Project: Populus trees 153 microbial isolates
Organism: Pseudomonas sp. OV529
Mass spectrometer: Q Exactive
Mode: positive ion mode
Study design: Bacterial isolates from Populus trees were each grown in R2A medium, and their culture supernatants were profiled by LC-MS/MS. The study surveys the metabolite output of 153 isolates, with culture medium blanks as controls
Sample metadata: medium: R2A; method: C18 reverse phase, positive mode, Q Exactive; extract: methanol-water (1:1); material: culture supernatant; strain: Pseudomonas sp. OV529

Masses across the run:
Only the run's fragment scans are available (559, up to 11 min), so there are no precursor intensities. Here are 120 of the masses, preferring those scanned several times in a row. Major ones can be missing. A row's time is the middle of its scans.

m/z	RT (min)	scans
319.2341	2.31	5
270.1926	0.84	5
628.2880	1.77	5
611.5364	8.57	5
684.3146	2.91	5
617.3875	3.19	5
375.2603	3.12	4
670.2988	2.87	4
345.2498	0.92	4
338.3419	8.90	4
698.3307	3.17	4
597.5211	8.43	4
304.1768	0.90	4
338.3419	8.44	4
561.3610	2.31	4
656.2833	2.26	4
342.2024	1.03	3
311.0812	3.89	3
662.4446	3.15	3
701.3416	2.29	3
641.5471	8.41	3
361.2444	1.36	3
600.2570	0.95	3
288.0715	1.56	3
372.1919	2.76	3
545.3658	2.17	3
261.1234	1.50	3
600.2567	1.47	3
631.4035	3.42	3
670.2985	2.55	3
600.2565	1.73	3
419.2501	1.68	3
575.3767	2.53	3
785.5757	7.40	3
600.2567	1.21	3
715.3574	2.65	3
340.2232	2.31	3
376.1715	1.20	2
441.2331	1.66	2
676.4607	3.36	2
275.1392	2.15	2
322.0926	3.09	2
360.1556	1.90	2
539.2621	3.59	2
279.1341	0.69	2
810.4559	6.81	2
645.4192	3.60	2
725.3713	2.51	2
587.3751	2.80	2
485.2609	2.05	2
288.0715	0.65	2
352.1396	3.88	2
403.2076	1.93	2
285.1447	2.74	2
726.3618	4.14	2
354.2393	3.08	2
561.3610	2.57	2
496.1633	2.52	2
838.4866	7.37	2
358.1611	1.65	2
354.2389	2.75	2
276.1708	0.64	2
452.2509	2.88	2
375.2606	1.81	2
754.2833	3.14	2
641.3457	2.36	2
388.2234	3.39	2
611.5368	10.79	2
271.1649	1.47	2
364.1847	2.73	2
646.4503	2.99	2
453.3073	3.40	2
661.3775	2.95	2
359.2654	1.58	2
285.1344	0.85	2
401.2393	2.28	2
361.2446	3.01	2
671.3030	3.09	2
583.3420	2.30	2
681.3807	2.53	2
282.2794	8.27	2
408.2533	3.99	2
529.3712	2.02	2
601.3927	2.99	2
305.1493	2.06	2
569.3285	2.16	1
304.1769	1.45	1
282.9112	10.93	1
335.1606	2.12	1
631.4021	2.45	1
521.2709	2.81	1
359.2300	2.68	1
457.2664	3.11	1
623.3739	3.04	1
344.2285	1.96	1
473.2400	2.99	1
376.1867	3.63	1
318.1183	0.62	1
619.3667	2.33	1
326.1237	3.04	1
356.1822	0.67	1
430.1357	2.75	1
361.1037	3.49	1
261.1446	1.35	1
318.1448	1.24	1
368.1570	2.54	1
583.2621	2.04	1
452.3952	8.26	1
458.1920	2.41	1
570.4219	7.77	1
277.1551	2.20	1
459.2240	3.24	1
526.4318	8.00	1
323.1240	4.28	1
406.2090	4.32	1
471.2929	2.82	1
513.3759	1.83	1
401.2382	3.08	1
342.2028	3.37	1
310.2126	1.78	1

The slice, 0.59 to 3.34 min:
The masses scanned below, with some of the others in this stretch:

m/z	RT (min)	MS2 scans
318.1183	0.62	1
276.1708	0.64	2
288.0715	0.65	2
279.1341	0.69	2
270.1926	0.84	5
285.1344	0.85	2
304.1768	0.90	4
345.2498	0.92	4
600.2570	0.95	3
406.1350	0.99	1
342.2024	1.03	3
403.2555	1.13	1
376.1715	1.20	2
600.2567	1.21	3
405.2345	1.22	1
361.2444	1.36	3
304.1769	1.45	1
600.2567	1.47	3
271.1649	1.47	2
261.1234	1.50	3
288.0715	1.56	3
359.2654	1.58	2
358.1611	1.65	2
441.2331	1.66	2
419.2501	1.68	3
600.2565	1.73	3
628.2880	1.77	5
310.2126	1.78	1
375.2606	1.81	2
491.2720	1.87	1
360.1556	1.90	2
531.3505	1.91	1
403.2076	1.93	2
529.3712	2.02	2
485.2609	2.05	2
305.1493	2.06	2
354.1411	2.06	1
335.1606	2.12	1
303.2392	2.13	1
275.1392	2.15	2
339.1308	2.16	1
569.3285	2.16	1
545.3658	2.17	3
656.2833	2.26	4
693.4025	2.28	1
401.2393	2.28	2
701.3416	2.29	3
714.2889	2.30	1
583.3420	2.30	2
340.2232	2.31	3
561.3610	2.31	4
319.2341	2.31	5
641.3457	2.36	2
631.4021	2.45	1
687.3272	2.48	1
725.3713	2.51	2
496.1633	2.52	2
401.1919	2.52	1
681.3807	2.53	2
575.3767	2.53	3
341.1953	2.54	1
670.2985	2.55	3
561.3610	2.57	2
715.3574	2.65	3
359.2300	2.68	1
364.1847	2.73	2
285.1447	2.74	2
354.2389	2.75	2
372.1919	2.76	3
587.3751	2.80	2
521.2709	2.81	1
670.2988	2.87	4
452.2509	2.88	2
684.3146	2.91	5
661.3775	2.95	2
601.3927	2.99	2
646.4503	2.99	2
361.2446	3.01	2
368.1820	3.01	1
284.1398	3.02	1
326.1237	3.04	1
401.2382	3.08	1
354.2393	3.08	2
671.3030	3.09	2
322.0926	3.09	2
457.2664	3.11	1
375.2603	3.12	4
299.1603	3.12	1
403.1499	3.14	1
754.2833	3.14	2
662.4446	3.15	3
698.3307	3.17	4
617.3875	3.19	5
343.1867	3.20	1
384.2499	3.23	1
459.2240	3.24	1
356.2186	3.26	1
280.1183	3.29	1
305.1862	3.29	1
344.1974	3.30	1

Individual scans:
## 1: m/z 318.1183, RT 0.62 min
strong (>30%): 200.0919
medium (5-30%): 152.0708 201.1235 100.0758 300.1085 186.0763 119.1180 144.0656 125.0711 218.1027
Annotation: The ion is C13H20NO8+.
Fragment ions:
  300.1085 = C13H18NO7+ loss of H2O
  218.1027 = C9H16NO5+ loss of C4H4O3
  200.0919 = C9H14NO4+ loss of C4H6O4
  186.0763 = C8H12NO4+ loss of C5H8O4
  152.0708 = C8H10NO2+ loss of C5H10O6
  144.0656 = C6H10NO3+ loss of C7H10O5
  100.0758 = C5H10NO+

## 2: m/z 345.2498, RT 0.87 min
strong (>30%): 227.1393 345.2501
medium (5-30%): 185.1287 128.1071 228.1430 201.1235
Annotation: Likely formula C16H32N4O4 ([M+H]+, ion C16H33N4O4+).
Fragment ions:
  345.2501 = precursor
  227.1393 = C11H19N2O3+ loss of C5H14N2O
  201.1235 = C9H17N2O3+ loss of C7H16N2O
  185.1287 = C9H17N2O2+ loss of C7H16N2O2
  128.1071 = C7H14NO+
Possible structures for C16H32N4O4 [M+H]+ (probability):
  CC(=O)NCCCCCNC(=O)CCC(=O)N(O)CCCCCN (in silico) 19%
  none of these 81%

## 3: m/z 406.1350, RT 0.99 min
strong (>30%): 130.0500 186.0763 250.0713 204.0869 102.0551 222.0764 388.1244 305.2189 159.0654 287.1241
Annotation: Likely formula C16H23NO11 ([M+H]+, ion C16H24NO11+). Class: Carboxylic acids and derivatives.
Fragment ions:
  388.1244 = C16H22NO10+ loss of H2O
  222.0764 = C11H12NO4+ loss of C5H12O7
  204.0869 = C8H14NO5+
  186.0763 = C8H12NO4+
  159.0654 = C7H11O4+
  130.0500 = C5H8NO3+
  102.0551 = C4H8NO2+

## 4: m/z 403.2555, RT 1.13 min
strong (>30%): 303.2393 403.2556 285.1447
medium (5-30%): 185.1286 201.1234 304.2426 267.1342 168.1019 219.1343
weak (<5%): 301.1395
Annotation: Likely formula C18H34N4O6 ([M+H]+, ion C18H35N4O6+). Class: Fatty Acyls.
Fragment ions:
  403.2556 = precursor
  303.2393 = C14H31N4O3+ loss of C4H4O3
  301.1395 = C13H21N2O6+ loss of C5H14N2
  285.1447 = C13H21N2O5+ loss of C5H14N2O
  219.1343 = C9H19N2O4+ loss of C9H16N2O2
  201.1234 = C9H17N2O3+
  185.1286 = C9H17N2O2+
  168.1019 = C9H14NO2+
Possible structures for C18H34N4O6 [M+H]+ (probability):
  NCCCCCNC(=O)CCC(=O)NCCCCCN(O)C(=O)CCC(=O)O (in silico) 5%
  NCCCCCN(O)C(=O)CCC(=O)NCCCCCN(O)C(=O)CCC=O 4%
  NCCCCCNC(=O)CCC(=O)N(O)CCCCCNC(=O)CCC(=O)O (in silico) 4%
  none of these 87%

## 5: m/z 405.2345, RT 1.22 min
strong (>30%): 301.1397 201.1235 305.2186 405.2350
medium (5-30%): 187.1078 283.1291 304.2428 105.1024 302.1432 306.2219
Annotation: Likely formula C17H32N4O7 ([M+H]+, ion C17H33N4O7+).
Fragment ions:
  405.2350 = precursor
  305.2186 = C13H29N4O4+ loss of C4H4O3
  301.1397 = C13H21N2O6+ loss of C4H12N2O
  201.1235 = C9H17N2O3+
  187.1078 = C8H15N2O3+
  105.1024 = C4H13N2O+
Possible structures for C17H32N4O7 [M+H]+ (probability):
  NCCCCN(O)C(=O)CCC(=O)NCCCCCN(O)C(=O)CCC(=O)O (in silico) 16%
  none of these 84%

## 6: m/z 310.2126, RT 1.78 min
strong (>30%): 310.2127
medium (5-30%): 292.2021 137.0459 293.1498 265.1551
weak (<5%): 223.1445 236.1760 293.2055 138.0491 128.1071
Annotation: The ion is C16H28N3O3+.
Fragment ions:
  310.2127 = precursor
  292.2021 = C16H26N3O2+ loss of H2O
  265.1551 = C14H21N2O3+ loss of C2H7N
  236.1760 = C13H22N3O+ loss of C3H6O2
  223.1445 = C12H19N2O2+ loss of C4H9NO
  128.1071 = C7H14NO+ loss of C9H14N2O2

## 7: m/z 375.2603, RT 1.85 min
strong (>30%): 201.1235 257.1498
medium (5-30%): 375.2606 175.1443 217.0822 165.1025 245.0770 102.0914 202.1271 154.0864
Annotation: Likely formula C17H34N4O5 ([M+H]+, ion C17H35N4O5+).
Fragment ions:
  375.2606 = precursor
  257.1498 = C12H21N2O4+ loss of C5H14N2O
  217.0822 = C8H13N2O5+ loss of C9H22N2
  201.1235 = C9H17N2O3+ loss of C8H18N2O2
  175.1443 = C8H19N2O2+
  165.1025 = C9H13N2O+
  154.0864 = C8H12NO2+
  102.0914 = C5H12NO+
Possible structures for C17H34N4O5 [M+H]+ (probability):
  CCC(=O)N(O)CCCCCNC(=O)CCC(=O)N(O)CCCCCN (in silico) 19%
  none of these 81%

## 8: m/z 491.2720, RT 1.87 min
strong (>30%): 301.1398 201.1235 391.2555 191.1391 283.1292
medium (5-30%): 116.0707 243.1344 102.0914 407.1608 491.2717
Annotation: Likely formula C21H38N4O9 ([M+H]+, ion C21H39N4O9+). Class: Fatty Acyls.
Fragment ions:
  491.2717 = precursor
  391.2555 = C17H35N4O6+ loss of C4H4O3
  301.1398 = C13H21N2O6+ loss of C8H18N2O3
  283.1292 = C13H19N2O5+
  243.1344 = C11H19N2O4+
  201.1235 = C9H17N2O3+
  191.1391 = C8H19N2O3+
  116.0707 = C5H10NO2+
  102.0914 = C5H12NO+

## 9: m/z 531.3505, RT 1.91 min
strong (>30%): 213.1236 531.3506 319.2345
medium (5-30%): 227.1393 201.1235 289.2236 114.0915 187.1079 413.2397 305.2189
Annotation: Likely formula C24H46N6O7 ([M+H]+, ion C24H47N6O7+).
Fragment ions:
  531.3506 = precursor
  413.2397 = C19H33N4O6+ loss of C5H14N2O
  319.2345 = C14H31N4O4+
  305.2189 = C13H29N4O4+
  289.2236 = C13H29N4O3+
  227.1393 = C11H19N2O3+
  213.1236 = C10H17N2O3+
  201.1235 = C9H17N2O3+
  187.1079 = C8H15N2O3+
  114.0915 = C6H12NO+

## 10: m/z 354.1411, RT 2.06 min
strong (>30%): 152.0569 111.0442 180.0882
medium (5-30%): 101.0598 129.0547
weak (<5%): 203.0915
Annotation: Likely formula C14H19N5O6 ([M+H]+, ion C14H20N5O6+).
Fragment ions:
  203.0915 = C9H15O5+ loss of C5H5N5O
  180.0882 = C7H10N5O+ loss of C7H10O5
  152.0569 = C5H6N5O+
  129.0547 = C6H9O3+
  111.0442 = C6H7O2+
  101.0598 = C5H9O2+

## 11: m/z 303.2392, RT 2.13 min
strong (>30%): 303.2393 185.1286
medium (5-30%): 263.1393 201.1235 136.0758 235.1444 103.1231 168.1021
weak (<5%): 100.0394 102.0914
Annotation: Likely formula C14H30N4O3 ([M+H]+, ion C14H31N4O3+).
Fragment ions:
  303.2393 = precursor
  201.1235 = C9H17N2O3+ loss of C5H14N2
  185.1286 = C9H17N2O2+ loss of C5H14N2O
  136.0758 = C8H10NO+
  103.1231 = C5H15N2+
  102.0914 = C5H12NO+
  100.0394 = C4H6NO2+
Possible structures for C14H30N4O3 [M+H]+ (probability):
  NCCCCCNC(=O)CCC(=O)N(O)CCCCCN (in silico) 21%
  none of these 79%

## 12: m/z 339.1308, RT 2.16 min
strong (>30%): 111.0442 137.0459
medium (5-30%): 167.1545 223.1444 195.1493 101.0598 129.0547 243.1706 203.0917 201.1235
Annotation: Likely formula C14H18N4O6 ([M+H]+, ion C14H19N4O6+).
Fragment ions:
  223.1444 = C12H19N2O2+ loss of C2N2O4
  203.0917 = C9H15O5+ loss of C5H4N4O
  195.1493 = C11H19N2O+ loss of C3N2O5
  137.0459 = C5H5N4O+
  129.0547 = C6H9O3+
  111.0442 = C6H7O2+
  101.0598 = C5H9O2+

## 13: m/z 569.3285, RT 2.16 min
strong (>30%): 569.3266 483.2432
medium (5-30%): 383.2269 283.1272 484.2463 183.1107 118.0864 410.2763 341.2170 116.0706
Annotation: Likely formula C24H46N6O8 ([M+Na]+, ion C24H46N6NaO8+).
Fragment ions:
  569.3266 = precursor
  483.2432 = C20H36N4NaO8+ loss of C4H10N2
  383.2269 = C16H32N4NaO5+ loss of C8H14N2O3
  183.1107 = C7H16N2NaO2+
  118.0864 = C5H12NO2+
  116.0706 = C5H10NO2+
Possible structures for C24H46N6O8 [M+Na]+ (probability):
  CC(=O)N(O)CCCCCNC(=O)CCC(=O)N(O)CCCCCNC(=O)CCC(=O)N(O)CCCCN 49%
  CC(=O)N(O)CCCCN=C(O)CCC(=O)N(O)CCCCCN=C(O)CCC(=O)N(O)CCCCCN 6%
  none of these 45%

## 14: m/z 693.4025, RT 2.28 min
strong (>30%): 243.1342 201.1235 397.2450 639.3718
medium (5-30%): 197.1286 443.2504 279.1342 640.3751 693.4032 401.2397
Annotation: Likely formula C30H56N6O12 ([M+H]+, ion C30H57N6O12+). Class: Organooxygen compounds.
Fragment ions:
  693.4032 = precursor
  639.3718 = C30H51N6O9+ loss of 3 H2O
  279.1342 = C14H19N2O4+
  243.1342 = C11H19N2O4+
  201.1235 = C9H17N2O3+
  197.1286 = C10H17N2O2+

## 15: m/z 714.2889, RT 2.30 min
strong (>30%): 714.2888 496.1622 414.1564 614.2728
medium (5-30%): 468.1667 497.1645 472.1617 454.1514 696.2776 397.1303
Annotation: Formula only (level 4): C33H40FN7O10, [M+H]+.
Fragment ions:
  714.2888 = precursor
  696.2776 = C33H39FN7O9+ loss of H2O

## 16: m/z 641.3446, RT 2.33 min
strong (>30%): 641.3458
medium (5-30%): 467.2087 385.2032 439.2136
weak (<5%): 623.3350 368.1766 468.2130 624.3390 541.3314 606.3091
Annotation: Ion C30H54N2NaO9S+; neutral C30H54N2O9S, RDBE 5; structure open.
Fragment ions:
  641.3458 = precursor
  623.3350 = C30H52N2NaO8S+ loss of H2O
  541.3314 = C28H49N2O6S+ loss of C2H5NaO3
  467.2087 = C22H36NaO7S+ loss of C8H18N2O2
  368.1766 = C18H28N2O4S+•

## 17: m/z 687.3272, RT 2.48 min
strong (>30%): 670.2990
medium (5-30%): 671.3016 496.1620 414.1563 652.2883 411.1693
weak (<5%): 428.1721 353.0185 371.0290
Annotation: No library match. Candidate ion formulas, none certain: C37H46F3N2O7+, score 0.13.

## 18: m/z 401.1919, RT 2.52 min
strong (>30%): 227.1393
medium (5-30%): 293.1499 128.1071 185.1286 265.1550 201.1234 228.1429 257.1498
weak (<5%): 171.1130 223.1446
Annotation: Tentative composition C18H29N2O8+.
Fragment ions:
  293.1499 = C15H21N2O4+ loss of C3H8O4
  265.1550 = C14H21N2O3+ loss of C4H8O5
  257.1498 = C12H21N2O4+ loss of C6H8O4
  227.1393 = C11H19N2O3+ loss of C7H10O5
  201.1234 = C9H17N2O3+
  185.1286 = C9H17N2O2+
  171.1130 = C8H15N2O2+
  128.1071 = C7H14NO+

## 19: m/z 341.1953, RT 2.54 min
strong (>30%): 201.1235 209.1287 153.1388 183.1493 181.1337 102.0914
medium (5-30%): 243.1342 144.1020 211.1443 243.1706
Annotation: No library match. No formula scored well. By mass alone: 153.1388 C9H17N2+, 144.1020 C7H14NO2+, 102.0914 C5H12NO+.

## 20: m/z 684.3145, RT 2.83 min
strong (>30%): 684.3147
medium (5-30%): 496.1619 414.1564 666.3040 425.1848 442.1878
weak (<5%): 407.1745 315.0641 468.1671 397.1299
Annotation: Level 4: C34H41F3N7O5+.
Fragment ions:
  684.3147 = precursor
  666.3040 = C34H39F3N7O4+ loss of H2O
  496.1619 = C27H23F3N2O4+•
  468.1671 = C23H23FN5O5+

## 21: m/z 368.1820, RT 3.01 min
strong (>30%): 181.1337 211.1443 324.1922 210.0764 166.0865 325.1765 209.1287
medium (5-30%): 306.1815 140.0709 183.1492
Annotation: Tentative composition C17H26N3O6+.
Fragment ions:
  325.1765 = C16H25N2O5+ loss of HNCO
  324.1922 = C16H26N3O4+ loss of CO2
  306.1815 = C16H24N3O3+ loss of CH2O3
  211.1443 = C11H19N2O2+ loss of C6H7NO4
  210.0764 = C10H12NO4+ loss of C7H14N2O2
  209.1287 = C11H17N2O2+ loss of C6H9NO4
  183.1492 = C10H19N2O+ loss of C7H7NO5
  181.1337 = C10H17N2O+ loss of C7H9NO5
  166.0865 = C9H12NO2+
  140.0709 = C7H10NO2+

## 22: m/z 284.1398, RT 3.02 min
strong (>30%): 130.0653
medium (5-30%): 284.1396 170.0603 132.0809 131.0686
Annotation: C16H17N3O2, seen as [M+H]+. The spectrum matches cyclo(L-Trp-L-Pro), O=C1NC(Cc2c[nH]c3ccccc23)C(=O)N2CCCC12 (MSI level 2). Compound class: Organic acids and derivatives / Carboxylic acids and derivatives.
Fragment ions:
  284.1396 = precursor
  170.0603 = C11H8NO+ loss of C5H10N2O
  132.0809 = C9H10N+ (*Cc1c[nH]c2ccccc12)
  130.0653 = C9H8N+ indolylmethyl (quinolinium)

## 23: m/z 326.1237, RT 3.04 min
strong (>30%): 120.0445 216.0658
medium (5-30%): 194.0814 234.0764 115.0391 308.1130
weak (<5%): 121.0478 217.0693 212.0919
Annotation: Likely formula C15H19NO7 ([M+H]+, ion C15H20NO7+). Class: Benzene and substituted derivatives.
Fragment ions:
  308.1130 = C15H18NO6+ loss of H2O
  234.0764 = C12H12NO4+ loss of C3H8O3
  216.0658 = C12H10NO3+
  194.0814 = C10H12NO3+ loss of C5H8O4
  120.0445 = C7H6NO+
  115.0391 = C5H7O3+
Possible structures for C15H19NO7 [M+H]+ (probability):
  O=C(O)CCCC(=O)Nc1ccccc1C(=O)OCC(O)CO (in silico) 21%
  none of these 79%

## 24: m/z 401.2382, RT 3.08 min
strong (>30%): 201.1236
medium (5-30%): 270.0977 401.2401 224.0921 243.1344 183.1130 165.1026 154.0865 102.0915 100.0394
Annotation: The ion is C18H33N4O6+.
Fragment ions:
  401.2401 = precursor
  270.0977 = C12H16NO6+ loss of C6H17N3
  243.1344 = C11H19N2O4+ loss of C7H14N2O2
  224.0921 = C11H14NO4+ loss of C7H19N3O2
  201.1236 = C9H17N2O3+
  183.1130 = C9H15N2O2+
  165.1026 = C9H13N2O+
  154.0865 = C8H12NO2+
  102.0915 = C5H12NO+
  100.0394 = C4H6NO2+

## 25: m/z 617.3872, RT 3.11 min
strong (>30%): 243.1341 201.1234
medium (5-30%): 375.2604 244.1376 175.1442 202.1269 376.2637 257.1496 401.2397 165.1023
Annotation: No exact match. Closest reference: deferoxamine, CC(=O)N(O)CCCCCNC(=O)CCC(=O)N(O)CCCCCNC(=O)CCC(=O)N(O)CCCCCN ([M+H]+ 561.3606), shifted by +56.0262 (+C3H4O). Likely C28H52N6O9, observed as [M+H]+. The scaffold is a hypothesis.
Fragment ions:
  401.2397 = C18H33N4O6+
  375.2604 = C17H35N4O5+
  257.1496 = C12H21N2O4+
  243.1341 = C11H19N2O4+
  201.1234 = C9H17N2O3+
  175.1442 = C8H19N2O2+
  165.1023 = C9H13N2O+

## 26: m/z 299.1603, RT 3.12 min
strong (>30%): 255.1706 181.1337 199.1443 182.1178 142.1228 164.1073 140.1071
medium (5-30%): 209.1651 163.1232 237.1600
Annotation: The ion is C14H23N2O5+.
Fragment ions:
  255.1706 = C13H23N2O3+ loss of CO2
  237.1600 = C13H21N2O2+ loss of CH2O3
  209.1651 = C12H21N2O+ loss of C2H2O4
  199.1443 = C10H19N2O2+ loss of C4H4O3
  182.1178 = C10H16NO2+ loss of C4H7NO3
  181.1337 = C10H17N2O+ loss of C4H6O4
  164.1073 = C10H14NO+ loss of C4H9NO4
  163.1232 = C10H15N2+ loss of C4H8O5
  142.1228 = C8H16NO+ loss of C6H7NO4
  140.1071 = C8H14NO+ loss of C6H9NO4

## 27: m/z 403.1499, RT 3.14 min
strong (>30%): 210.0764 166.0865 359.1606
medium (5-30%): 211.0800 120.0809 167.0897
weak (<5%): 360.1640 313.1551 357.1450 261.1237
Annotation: Likely formula C20H22N2O7 ([M+H]+, ion C20H23N2O7+).
Fragment ions:
  359.1606 = C19H23N2O5+ loss of CO2
  313.1551 = C18H21N2O3+ loss of C2H2O4
  210.0764 = C10H12NO4+ loss of C10H11NO3
  166.0865 = C9H12NO2+
  120.0809 = C8H10N+

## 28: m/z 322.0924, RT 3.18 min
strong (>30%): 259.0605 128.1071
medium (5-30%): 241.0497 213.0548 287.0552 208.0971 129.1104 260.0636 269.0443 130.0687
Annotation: The ion is C15H16NO7+.
Fragment ions:
  287.0552 = C15H11O6+ loss of H2O + NH3
  269.0443 = C15H9O5+ loss of 2 H2O + NH3
  259.0605 = C14H11O5+ loss of CH5NO2
  241.0497 = C14H9O4+
  213.0548 = C13H9O3+ loss of C2H7NO4
  208.0971 = C11H14NO3+ loss of C4H2O4

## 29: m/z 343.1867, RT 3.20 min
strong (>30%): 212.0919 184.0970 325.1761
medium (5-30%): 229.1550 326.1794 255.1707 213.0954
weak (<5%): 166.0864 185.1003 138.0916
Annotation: Likely formula C16H26N2O6 ([M+H]+, ion C16H27N2O6+).
Fragment ions:
  325.1761 = C16H25N2O5+ loss of H2O
  255.1707 = C13H23N2O3+ loss of C3H4O3
  229.1550 = C11H21N2O3+ loss of C5H6O3
  212.0919 = C10H14NO4+ loss of C6H13NO2
  184.0970 = C9H14NO3+ loss of C7H13NO3
  166.0864 = C9H12NO2+ loss of C7H15NO4
  138.0916 = C8H12NO+
Possible structures for C16H26N2O6 [M+H]+ (probability):
  CCC(C)C(NC(=O)C1CCCN1C(=O)CCCC(=O)O)C(=O)O (in silico) 7%
  CC(C)CC(NC(=O)C1CCCN1C(=O)CCCC(=O)O)C(=O)O (in silico) 5%
  none of these 88%

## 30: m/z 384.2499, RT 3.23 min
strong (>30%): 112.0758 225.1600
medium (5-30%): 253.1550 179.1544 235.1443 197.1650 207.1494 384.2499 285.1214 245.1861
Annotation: Likely formula C19H33N3O5 ([M+H]+, ion C19H34N3O5+). Class: Carboxylic acids and derivatives.
Fragment ions:
  384.2499 = precursor
  253.1550 = C13H21N2O3+ loss of C6H13NO2
  245.1861 = C12H25N2O3+ loss of C7H9NO2
  235.1443 = C13H19N2O2+ loss of C6H15NO3
  225.1600 = C12H21N2O2+ loss of C7H13NO3
  207.1494 = C12H19N2O+ loss of C7H15NO4
  197.1650 = C11H21N2O+ loss of C8H13NO4
  179.1544 = C11H19N2+
  112.0758 = C6H10NO+

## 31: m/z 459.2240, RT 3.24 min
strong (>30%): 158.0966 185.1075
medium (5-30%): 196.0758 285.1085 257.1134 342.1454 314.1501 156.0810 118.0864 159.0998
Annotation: Likely formula C23H30N4O6 ([M+H]+, ion C23H31N4O6+). Class: Carboxylic acids and derivatives.
Fragment ions:
  342.1454 = C18H20N3O4+ loss of C5H11NO2
  314.1501 = C17H20N3O3+ loss of C6H11NO3
  285.1085 = C12H17N2O6+ loss of C11H14N2
  257.1134 = C11H17N2O5+
  196.0758 = C13H10NO+
  185.1075 = C12H13N2+
  158.0966 = C11H12N+
  156.0810 = C11H10N+
  118.0864 = C5H12NO2+

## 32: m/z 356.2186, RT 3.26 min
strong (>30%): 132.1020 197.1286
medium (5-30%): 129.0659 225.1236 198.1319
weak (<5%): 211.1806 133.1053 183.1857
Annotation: Likely formula C17H29N3O5 ([M+H]+, ion C17H30N3O5+).
Fragment ions:
  225.1236 = C11H17N2O3+ loss of C6H13NO2
  211.1806 = C12H23N2O+ loss of C5H7NO4
  197.1286 = C10H17N2O2+ loss of C7H13NO3
  132.1020 = C6H14NO2+
  129.0659 = C5H9N2O2+

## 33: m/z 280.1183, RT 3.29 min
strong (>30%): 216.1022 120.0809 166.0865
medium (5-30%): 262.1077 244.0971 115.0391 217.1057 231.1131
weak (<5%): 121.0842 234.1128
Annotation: Likely formula C14H17NO5 ([M+H]+, ion C14H18NO5+). Class: Carboxylic acids and derivatives.
Fragment ions:
  262.1077 = C14H16NO4+ loss of H2O
  244.0971 = C14H14NO3+ loss of 2 H2O
  234.1128 = C13H16NO3+ loss of CH2O2
  216.1022 = C13H14NO2+ loss of CH2O2 + H2O
  166.0865 = C9H12NO2+ loss of C5H6O3
  120.0809 = C8H10N+ loss of C6H8O5
  115.0391 = C5H7O3+ loss of C9H11NO2
Possible structures for C14H17NO5 [M+H]+ (probability):
  5-[[(1S)-1-carboxy-2-phenylethyl]amino]-5-oxopentanoic acid, O=C(O)CCCC(=O)NC(Cc1ccccc1)C(=O)O 14%
  CC(CC(=O)NC(Cc1ccccc1)C(=O)O)C(=O)O (in silico) 4%
  CC(CC(=O)O)C(=O)NC(Cc1ccccc1)C(=O)O (in silico) 4%
  none of these 78%

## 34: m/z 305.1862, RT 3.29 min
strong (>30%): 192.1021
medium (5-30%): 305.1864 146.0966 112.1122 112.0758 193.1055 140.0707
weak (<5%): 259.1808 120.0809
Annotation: Likely formula C17H24N2O3 ([M+H]+, ion C17H25N2O3+). Class: Carboxylic acids and derivatives.
Fragment ions:
  305.1864 = precursor
  259.1808 = C16H23N2O+ loss of CH2O2
  192.1021 = C11H14NO2+ loss of C6H11NO
  146.0966 = C10H12N+ loss of C7H13NO3
  140.0707 = C7H10NO2+ loss of C10H15NO
  112.1122 = C7H14N+ loss of C10H11NO3
  112.0758 = C6H10NO+ loss of C11H15NO2

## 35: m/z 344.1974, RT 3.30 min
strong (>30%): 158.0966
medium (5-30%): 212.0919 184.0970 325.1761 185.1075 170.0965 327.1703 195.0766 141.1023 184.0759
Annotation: Likely formula C19H25N3O3 ([M+H]+, ion C19H26N3O3+).
Fragment ions:
  327.1703 = C19H23N2O3+ loss of NH3
  195.0766 = C9H11N2O3+ loss of C10H15N
  185.1075 = C12H13N2+ loss of C7H13NO3
  184.0970 = C9H14NO3+ loss of C10H12N2
  184.0759 = C12H10NO+ loss of C7H16N2O2
  170.0965 = C12H12N+ loss of C7H14N2O3
  158.0966 = C11H12N+ loss of C8H14N2O3
  141.1023 = C7H13N2O+
Possible structures for C19H25N3O3 [M+H]+ (probability):
  CCC(C)C(NC(=O)C1Cc2c([nH]c3ccccc23)C(C)N1)C(=O)O (in silico) 11%
  CC(C)CC(NC(=O)C1Cc2c([nH]c3ccccc23)C(C)N1)C(=O)O (in silico) 3%
  none of these 86%

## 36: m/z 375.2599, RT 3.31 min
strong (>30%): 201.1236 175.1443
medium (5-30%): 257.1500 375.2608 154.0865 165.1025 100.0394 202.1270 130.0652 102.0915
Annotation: Likely formula C17H34N4O5 ([M+H]+, ion C17H35N4O5+).
Fragment ions:
  375.2608 = precursor
  257.1500 = C12H21N2O4+ loss of C5H14N2O
  201.1236 = C9H17N2O3+ loss of C8H18N2O2
  175.1443 = C8H19N2O2+
  165.1025 = C9H13N2O+
  154.0865 = C8H12NO2+
  130.0652 = C9H8N+
  102.0915 = C5H12NO+
  100.0394 = C4H6NO2+
Possible structures for C17H34N4O5 [M+H]+ (probability):
  CCC(=O)N(O)CCCCCNC(=O)CCC(=O)N(O)CCCCCN (in silico) 19%
  none of these 81%

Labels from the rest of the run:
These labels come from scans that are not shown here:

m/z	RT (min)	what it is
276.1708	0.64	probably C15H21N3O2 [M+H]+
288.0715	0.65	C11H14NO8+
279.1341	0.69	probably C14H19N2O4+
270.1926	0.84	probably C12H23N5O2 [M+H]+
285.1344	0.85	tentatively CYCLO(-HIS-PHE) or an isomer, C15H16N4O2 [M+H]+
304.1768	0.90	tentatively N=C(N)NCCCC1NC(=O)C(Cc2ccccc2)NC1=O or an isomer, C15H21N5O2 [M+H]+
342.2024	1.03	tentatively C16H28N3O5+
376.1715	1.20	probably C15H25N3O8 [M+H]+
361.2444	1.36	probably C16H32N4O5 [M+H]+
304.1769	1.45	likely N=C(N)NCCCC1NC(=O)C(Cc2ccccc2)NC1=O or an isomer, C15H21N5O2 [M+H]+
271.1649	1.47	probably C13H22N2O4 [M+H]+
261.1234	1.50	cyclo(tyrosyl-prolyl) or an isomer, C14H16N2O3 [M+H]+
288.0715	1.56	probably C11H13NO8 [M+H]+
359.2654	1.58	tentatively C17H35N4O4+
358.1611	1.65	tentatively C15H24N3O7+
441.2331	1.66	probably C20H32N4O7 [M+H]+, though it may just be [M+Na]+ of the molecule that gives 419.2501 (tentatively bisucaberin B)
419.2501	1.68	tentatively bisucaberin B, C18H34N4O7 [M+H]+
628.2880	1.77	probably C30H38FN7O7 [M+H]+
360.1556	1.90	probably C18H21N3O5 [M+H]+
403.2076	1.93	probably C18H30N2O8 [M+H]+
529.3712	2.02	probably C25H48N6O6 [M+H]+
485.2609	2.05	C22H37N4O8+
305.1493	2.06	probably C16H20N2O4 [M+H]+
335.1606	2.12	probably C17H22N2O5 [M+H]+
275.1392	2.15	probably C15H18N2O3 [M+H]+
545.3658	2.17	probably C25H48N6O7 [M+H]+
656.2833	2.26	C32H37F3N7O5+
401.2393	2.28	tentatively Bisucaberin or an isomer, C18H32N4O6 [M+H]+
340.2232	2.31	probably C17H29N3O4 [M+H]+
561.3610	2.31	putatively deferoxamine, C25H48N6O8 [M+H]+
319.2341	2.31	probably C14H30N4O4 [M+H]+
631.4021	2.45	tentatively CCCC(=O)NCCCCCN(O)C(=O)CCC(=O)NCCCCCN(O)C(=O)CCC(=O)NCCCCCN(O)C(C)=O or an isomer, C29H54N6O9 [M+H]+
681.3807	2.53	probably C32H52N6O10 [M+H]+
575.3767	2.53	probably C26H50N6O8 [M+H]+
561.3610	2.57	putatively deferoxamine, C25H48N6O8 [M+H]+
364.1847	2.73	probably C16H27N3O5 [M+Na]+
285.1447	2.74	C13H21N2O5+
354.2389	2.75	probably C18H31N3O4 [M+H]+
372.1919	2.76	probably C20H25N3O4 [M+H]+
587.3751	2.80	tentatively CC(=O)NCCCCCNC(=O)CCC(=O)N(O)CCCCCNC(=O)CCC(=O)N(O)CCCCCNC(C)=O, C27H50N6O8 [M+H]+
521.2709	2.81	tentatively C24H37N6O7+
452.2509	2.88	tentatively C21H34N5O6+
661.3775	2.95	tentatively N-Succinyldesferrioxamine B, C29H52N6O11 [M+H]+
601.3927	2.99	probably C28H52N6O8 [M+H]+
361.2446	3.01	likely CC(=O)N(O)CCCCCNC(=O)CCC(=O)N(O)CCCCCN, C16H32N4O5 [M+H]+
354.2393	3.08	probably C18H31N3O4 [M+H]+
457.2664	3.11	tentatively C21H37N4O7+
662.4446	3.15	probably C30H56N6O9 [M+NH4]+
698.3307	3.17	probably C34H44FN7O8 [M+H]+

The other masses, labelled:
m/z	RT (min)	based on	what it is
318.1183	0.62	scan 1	C13H20NO8+
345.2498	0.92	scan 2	probably C16H32N4O4 [M+H]+
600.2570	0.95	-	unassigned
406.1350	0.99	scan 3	probably C16H23NO11 [M+H]+
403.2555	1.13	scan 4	probably C18H34N4O6 [M+H]+
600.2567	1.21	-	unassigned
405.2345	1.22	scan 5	probably C17H32N4O7 [M+H]+
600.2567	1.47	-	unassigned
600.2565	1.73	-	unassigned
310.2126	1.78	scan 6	C16H28N3O3+
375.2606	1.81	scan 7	probably C17H34N4O5 [M+H]+
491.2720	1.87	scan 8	probably C21H38N4O9 [M+H]+
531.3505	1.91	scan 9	probably C24H46N6O7 [M+H]+
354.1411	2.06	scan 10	probably C14H19N5O6 [M+H]+
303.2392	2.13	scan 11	probably C14H30N4O3 [M+H]+
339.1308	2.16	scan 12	probably C14H18N4O6 [M+H]+
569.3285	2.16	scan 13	probably C24H46N6O8 [M+Na]+
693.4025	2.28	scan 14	probably C30H56N6O12 [M+H]+
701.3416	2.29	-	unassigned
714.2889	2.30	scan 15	probably C33H40FN7O10 [M+H]+
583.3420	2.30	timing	probably [M+Na]+ of the molecule that gives 561.3610 (putatively deferoxamine)
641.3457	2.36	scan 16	C30H54N2NaO9S+
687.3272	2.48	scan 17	unassigned
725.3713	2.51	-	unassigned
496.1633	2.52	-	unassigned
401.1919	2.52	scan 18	tentatively C18H29N2O8+
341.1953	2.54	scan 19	unassigned
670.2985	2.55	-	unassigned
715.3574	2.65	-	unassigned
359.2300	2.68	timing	probably [M+NH4]+ of the molecule that gives 364.1847 (C16H27N3O5)
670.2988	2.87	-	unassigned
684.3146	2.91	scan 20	C34H41F3N7O5+
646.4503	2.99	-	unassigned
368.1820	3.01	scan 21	tentatively C17H26N3O6+
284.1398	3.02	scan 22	putatively cyclo(L-Trp-L-Pro), C16H17N3O2 [M+H]+
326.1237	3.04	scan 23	probably C15H19NO7 [M+H]+
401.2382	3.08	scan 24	C18H33N4O6+
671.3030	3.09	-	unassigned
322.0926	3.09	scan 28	C15H16NO7+
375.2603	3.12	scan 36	probably C17H34N4O5 [M+H]+
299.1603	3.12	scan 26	C14H23N2O5+
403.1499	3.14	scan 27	probably C20H22N2O7 [M+H]+
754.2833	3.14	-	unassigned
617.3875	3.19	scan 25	probably C28H52N6O9 [M+H]+
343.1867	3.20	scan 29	probably C16H26N2O6 [M+H]+
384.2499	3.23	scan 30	probably C19H33N3O5 [M+H]+
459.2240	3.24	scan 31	probably C23H30N4O6 [M+H]+
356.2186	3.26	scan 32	probably C17H29N3O5 [M+H]+
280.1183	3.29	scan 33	probably C14H17NO5 [M+H]+
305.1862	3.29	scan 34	probably C17H24N2O3 [M+H]+
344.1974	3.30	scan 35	probably C19H25N3O3 [M+H]+

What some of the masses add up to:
- At 2.31 min, 2 masses probably come from one molecule, putatively deferoxamine (C25H48N6O8): 561.3610 [M+H]+ and 583.3420 [M+Na]+.
- At 2.73 min, 2 masses probably come from one molecule, C16H27N3O5: 364.1847 [M+Na]+ and 359.2300 [M+NH4]+.